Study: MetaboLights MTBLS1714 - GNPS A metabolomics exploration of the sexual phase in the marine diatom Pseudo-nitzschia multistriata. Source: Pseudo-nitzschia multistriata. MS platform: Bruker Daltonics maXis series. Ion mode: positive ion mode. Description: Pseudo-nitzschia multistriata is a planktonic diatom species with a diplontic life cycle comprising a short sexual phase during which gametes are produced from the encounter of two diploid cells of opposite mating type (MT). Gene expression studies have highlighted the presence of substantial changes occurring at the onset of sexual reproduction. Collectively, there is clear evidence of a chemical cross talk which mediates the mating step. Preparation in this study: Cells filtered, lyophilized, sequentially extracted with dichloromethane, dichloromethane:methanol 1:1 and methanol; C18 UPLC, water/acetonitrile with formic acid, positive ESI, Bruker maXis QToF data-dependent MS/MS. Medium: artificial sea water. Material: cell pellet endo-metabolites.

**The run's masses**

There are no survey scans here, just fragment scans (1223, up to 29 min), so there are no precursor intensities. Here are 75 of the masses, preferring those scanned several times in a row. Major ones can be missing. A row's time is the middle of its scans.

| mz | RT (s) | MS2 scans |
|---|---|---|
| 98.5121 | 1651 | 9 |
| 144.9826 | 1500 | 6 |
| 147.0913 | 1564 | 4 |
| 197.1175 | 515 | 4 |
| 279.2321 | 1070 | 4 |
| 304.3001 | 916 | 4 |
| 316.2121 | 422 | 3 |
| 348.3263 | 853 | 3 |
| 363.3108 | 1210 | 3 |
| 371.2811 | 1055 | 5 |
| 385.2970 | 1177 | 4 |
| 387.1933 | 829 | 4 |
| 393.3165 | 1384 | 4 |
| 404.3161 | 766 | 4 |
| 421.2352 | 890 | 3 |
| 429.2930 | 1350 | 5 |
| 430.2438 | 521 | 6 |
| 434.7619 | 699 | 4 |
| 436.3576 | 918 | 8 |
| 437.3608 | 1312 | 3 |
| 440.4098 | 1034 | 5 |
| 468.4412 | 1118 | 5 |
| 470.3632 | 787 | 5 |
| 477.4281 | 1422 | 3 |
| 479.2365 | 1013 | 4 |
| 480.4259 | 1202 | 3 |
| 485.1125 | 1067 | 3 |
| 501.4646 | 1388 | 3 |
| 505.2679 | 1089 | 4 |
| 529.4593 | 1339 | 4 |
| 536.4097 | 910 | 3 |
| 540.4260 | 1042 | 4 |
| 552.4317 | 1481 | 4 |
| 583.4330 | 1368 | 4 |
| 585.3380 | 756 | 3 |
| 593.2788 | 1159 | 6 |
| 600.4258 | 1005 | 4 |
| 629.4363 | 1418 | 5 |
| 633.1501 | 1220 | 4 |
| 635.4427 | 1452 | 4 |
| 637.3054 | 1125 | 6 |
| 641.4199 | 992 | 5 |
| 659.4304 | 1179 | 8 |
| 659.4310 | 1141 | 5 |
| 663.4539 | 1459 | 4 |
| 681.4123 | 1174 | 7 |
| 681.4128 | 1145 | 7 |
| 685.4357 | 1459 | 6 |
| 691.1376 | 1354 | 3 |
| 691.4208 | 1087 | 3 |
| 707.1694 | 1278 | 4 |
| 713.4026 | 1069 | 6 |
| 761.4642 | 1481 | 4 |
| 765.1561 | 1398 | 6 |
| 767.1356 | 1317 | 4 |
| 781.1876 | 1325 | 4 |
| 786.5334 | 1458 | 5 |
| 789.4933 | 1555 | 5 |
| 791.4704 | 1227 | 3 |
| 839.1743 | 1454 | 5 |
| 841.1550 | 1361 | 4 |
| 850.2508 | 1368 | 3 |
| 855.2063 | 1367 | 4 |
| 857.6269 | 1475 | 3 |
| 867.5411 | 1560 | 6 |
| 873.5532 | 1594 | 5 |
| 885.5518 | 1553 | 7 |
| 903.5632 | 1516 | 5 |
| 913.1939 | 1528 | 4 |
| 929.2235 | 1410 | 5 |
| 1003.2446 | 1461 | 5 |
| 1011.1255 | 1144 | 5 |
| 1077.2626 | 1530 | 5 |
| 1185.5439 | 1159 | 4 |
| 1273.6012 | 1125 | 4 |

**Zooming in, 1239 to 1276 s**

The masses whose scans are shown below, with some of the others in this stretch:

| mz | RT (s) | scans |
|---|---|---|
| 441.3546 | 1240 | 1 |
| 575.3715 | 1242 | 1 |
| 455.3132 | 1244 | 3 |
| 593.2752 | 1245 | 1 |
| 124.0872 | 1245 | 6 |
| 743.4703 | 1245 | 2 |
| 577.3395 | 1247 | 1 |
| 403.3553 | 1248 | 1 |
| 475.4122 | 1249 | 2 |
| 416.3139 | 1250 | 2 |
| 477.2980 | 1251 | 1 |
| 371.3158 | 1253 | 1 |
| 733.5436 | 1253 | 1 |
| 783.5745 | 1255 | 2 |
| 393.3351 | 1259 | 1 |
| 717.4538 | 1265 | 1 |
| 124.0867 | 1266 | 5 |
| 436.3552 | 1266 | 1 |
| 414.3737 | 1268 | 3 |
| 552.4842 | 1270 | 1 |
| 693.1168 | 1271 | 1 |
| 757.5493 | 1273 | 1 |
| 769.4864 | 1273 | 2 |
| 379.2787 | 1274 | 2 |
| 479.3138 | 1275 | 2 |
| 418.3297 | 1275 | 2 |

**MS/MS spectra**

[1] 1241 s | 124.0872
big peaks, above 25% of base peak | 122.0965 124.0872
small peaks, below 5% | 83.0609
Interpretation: Best ion formula, uncertain: C6H10N3+.

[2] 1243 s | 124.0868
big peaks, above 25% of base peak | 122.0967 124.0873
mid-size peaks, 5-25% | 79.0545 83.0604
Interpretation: Best ion formula, uncertain: C6H10N3+.

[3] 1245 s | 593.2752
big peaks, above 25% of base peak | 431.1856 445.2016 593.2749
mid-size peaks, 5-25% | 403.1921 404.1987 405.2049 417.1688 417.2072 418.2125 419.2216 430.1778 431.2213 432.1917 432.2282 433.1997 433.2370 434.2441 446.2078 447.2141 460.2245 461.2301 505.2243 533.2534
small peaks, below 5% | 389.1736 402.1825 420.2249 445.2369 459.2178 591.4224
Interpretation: Ion C35H37N4O5+, likely [M+H]+ of C35H36N4O5; structure open. Estimated probability 0.82. Likely class: Tetrapyrroles and derivatives.
Peak formulas, by exact mass:
  m/z 389.1736 C23H23N3O3+•
  m/z 402.1825 C24H24N3O3+
  m/z 405.2049 C24H27N3O3+•
  m/z 418.2125 C25H28N3O3+
  m/z 419.2216 C27H31O4+
  m/z 430.1778 C25H24N3O4+
  m/z 431.2213 C28H31O4+
  m/z 432.2282 C26H30N3O3+
  m/z 433.1997 C25H27N3O4+•
  m/z 433.2370 C28H33O4+
  m/z 434.2441 C26H32N3O3+
  m/z 446.2078 C26H28N3O4+
  m/z 460.2245 C27H30N3O4+
  m/z 461.2301 C27H31N3O4+•
  m/z 505.2243 C31H29N4O3+
  m/z 593.2749 precursor

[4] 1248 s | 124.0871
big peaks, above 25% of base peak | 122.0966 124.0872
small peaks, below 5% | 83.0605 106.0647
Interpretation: Best ion formula, uncertain: C6H10N3+. A better scan would help confirm this.

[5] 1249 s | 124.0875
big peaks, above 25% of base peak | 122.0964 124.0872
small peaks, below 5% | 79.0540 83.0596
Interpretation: Best ion formula, uncertain: C6H10N3+.

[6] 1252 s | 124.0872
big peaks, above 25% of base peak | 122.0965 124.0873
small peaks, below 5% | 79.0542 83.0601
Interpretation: Best ion formula, uncertain: C6H10N3+.

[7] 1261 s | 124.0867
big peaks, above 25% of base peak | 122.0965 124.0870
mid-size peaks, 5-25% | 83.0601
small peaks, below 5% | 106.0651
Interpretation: Best ion formula, uncertain: C6H10N3+. A better scan would help confirm this.

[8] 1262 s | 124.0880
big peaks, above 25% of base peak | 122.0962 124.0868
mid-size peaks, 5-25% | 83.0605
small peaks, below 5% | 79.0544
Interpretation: Ion C6H10N3+, likely [M+H]+ of C6H9N3; structure open.

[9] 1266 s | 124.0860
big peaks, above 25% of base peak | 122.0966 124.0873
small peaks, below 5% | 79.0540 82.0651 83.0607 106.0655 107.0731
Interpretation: Fragments with one fitting formula: 83.0607 C4H7N2+, 82.0651 C5H8N+, 79.0540 C6H7+. No confident formula. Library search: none.

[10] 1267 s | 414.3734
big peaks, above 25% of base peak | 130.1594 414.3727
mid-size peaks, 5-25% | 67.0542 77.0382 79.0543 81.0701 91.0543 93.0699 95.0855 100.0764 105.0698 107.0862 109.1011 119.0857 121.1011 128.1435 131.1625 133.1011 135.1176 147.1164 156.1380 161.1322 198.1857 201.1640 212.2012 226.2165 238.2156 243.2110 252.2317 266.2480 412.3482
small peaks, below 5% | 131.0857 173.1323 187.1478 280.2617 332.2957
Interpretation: Ion C28H48NO+, likely [M+H]+ of C28H47NO; structure open. Estimated probability 0.80.
Structure candidates for C28H47NO [M+H]+, most likely first:
  CCC=CCC=CCC=CCC=CCC=CCCCC(=O)N(CCCC)CCCC (in silico): 0.14
  CCC=CCC=CCC=CCC=CCC=CCCCC(=O)NCCCCCCCC (in silico): 0.06
  something else: 0.80
Peak formulas, by exact mass:
  m/z 67.0542 C5H7+
  m/z 77.0382 C6H5+
  m/z 79.0543 C6H7+
  m/z 81.0701 C6H9+
  m/z 91.0543 C7H7+
  m/z 93.0699 C7H9+
  m/z 95.0855 C7H11+
  m/z 100.0764 C5H10NO+
  m/z 105.0698 C8H9+
  m/z 107.0862 C8H11+
  m/z 109.1011 C8H13+
  m/z 119.0857 C9H11+
  m/z 121.1011 C9H13+
  m/z 128.1435 C8H18N+
  m/z 130.1594 C8H20N+
  m/z 131.0857 C10H11+
  m/z 133.1011 C10H13+
  m/z 135.1176 C10H15+
  m/z 147.1164 C11H15+
  m/z 156.1380 C9H18NO+
  m/z 161.1322 C12H17+
  m/z 173.1323 C13H17+
  m/z 187.1478 C14H19+
  m/z 198.1857 C12H24NO+
  m/z 201.1640 C15H21+
  m/z 212.2012 C13H26NO+
  m/z 226.2165 C14H28NO+
  m/z 243.2110 C18H27+
  m/z 252.2317 C16H30NO+
  m/z 266.2480 C17H32NO+
  m/z 332.2957 C22H38NO+
  m/z 414.3727 precursor

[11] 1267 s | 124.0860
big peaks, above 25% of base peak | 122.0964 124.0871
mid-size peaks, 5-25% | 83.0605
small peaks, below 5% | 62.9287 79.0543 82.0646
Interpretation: Ion C6H10N3+, likely [M+H]+ of C6H9N3; structure open.

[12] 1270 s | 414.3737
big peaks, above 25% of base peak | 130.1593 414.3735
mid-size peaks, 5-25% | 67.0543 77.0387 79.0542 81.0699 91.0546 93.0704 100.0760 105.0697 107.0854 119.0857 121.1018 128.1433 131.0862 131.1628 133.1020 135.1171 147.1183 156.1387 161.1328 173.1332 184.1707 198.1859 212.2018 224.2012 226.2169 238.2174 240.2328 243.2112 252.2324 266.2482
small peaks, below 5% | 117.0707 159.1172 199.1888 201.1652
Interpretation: Ion C28H48NO+, likely [M+H]+ of C28H47NO; structure open. Estimated probability 0.79.
Structure candidates for C28H47NO [M+H]+, most likely first:
  CCC=CCC=CCC=CCC=CCC=CCCCC(=O)N(CCCC)CCCC (in silico): 0.14
  CCC=CCC=CCC=CCC=CCC=CCCCC(=O)NCCCCCCCC (in silico): 0.06
  something else: 0.80
Peak formulas, by exact mass:
  m/z 67.0543 C5H7+
  m/z 77.0387 C6H5+
  m/z 79.0542 C6H7+
  m/z 81.0699 C6H9+
  m/z 91.0546 C7H7+
  m/z 93.0704 C7H9+
  m/z 100.0760 C5H10NO+
  m/z 105.0697 C8H9+
  m/z 107.0854 C8H11+
  m/z 117.0707 C9H9+
  m/z 119.0857 C9H11+
  m/z 121.1018 C9H13+
  m/z 128.1433 C8H18N+
  m/z 130.1593 C8H20N+
  m/z 131.0862 C10H11+
  m/z 133.1020 C10H13+
  m/z 135.1171 C10H15+
  m/z 156.1387 C9H18NO+
  m/z 159.1172 C12H15+
  m/z 161.1328 C12H17+
  m/z 173.1332 C13H17+
  m/z 184.1707 C11H22NO+
  m/z 198.1859 C12H24NO+
  m/z 212.2018 C13H26NO+
  m/z 224.2012 C14H26NO+
  m/z 226.2169 C14H28NO+
  m/z 238.2174 C15H28NO+
  m/z 240.2328 C15H30NO+
  m/z 243.2112 C18H27+
  m/z 252.2324 C16H30NO+
  m/z 266.2482 C17H32NO+
  m/z 414.3735 precursor

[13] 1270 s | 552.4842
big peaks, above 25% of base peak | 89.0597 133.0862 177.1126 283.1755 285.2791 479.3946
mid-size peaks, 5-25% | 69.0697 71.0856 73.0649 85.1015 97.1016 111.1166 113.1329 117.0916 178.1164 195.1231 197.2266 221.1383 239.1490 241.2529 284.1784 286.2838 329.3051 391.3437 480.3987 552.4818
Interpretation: Tentatively CCCCCCCCCCCCCCCCCCOCCOCCOCCOCCOCCOCCO or a related isomer (C30H62O7, [M+NH4]+). Estimated probability 0.50. Likely class: Organooxygen compounds.
Structure candidates for C30H62O7 [M+NH4]+, most likely first:
  CCCCCCCCCCCCCCCCCCOCCOCCOCCOCCOCCOCCO: 0.40
  CCCCCCCCCCOCCOCCOCCOCCOCCOCCOCCCCCCCC: 0.18
  CCCCCCCCCCCCCOCCOCCOCCOCCOCCOCCOCCCCC: 0.05
  CCCCCCCCCCCCOCCOCCOCCOCCOCCOCCOCCCCCC: 0.03
  something else: 0.34
Peak formulas, by exact mass:
  m/z 69.0697 C5H9+
  m/z 71.0856 C5H11+
  m/z 73.0649 C4H9O+
  m/z 85.1015 C6H13+
  m/z 97.1016 C7H13+
  m/z 111.1166 C8H15+
  m/z 113.1329 C8H17+
  m/z 117.0916 C6H13O2+
  m/z 195.1231 C8H19O5+
  m/z 197.2266 C14H29+
  m/z 239.1490 C10H23O6+
  m/z 241.2529 C16H33O+
  m/z 283.1755 C12H27O7+
  m/z 285.2791 C18H37O2+
  m/z 391.3437 C22H47O5+
  m/z 479.3946 C26H55O7+
  m/z 552.4818 precursor

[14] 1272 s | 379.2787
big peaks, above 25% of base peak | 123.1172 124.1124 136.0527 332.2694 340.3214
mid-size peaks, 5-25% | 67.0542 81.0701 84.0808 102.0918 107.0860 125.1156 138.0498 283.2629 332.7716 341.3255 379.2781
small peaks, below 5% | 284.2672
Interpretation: Fragments with one fitting formula: 124.1124 C8H14N+, 123.1172 C9H15+, 107.0860 C8H11+, 102.0918 C5H12NO+, 84.0808 C5H10N+, 81.0701 C6H9+, 67.0542 C5H7+. No confident formula. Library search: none.

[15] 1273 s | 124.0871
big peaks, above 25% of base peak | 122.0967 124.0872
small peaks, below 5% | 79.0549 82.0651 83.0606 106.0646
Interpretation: Best ion formula, uncertain: C6H10N3+.

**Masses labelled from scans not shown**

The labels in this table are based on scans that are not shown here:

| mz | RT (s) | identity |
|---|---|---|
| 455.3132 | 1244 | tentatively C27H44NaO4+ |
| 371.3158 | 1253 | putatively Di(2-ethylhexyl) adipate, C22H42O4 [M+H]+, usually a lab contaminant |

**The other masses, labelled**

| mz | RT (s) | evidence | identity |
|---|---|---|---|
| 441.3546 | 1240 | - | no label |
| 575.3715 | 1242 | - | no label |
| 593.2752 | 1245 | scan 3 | probably C35H36N4O5 [M+H]+ |
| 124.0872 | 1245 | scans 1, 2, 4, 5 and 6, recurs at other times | tentatively C6H10N3+ (perhaps background, or a peak's tail) |
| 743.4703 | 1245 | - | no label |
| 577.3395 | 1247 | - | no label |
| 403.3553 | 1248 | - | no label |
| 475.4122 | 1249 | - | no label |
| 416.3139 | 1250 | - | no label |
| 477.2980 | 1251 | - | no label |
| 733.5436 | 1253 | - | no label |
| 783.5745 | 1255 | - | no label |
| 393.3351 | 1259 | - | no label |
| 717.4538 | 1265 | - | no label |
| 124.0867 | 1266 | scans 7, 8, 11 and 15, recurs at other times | probably C6H9N3 [M+H]+ (perhaps background, or a peak's tail) |
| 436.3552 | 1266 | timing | probably [M+Na]+ of the molecule that gives 414.3737 (C28H47NO) |
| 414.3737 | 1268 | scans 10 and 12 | probably C28H47NO [M+H]+ |
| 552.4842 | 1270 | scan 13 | tentatively CCCCCCCCCCCCCCCCCCOCCOCCOCCOCCOCCOCCO or an isomer, C30H62O7 [M+NH4]+, usually a lab contaminant |
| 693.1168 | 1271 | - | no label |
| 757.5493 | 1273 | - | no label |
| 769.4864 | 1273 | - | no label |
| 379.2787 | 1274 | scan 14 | no label |
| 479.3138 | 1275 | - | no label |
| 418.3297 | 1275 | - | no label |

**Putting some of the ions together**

- At 1268 s, 2 masses probably come from one molecule, C28H47NO: 414.3737 [M+H]+ and 436.3552 [M+Na]+.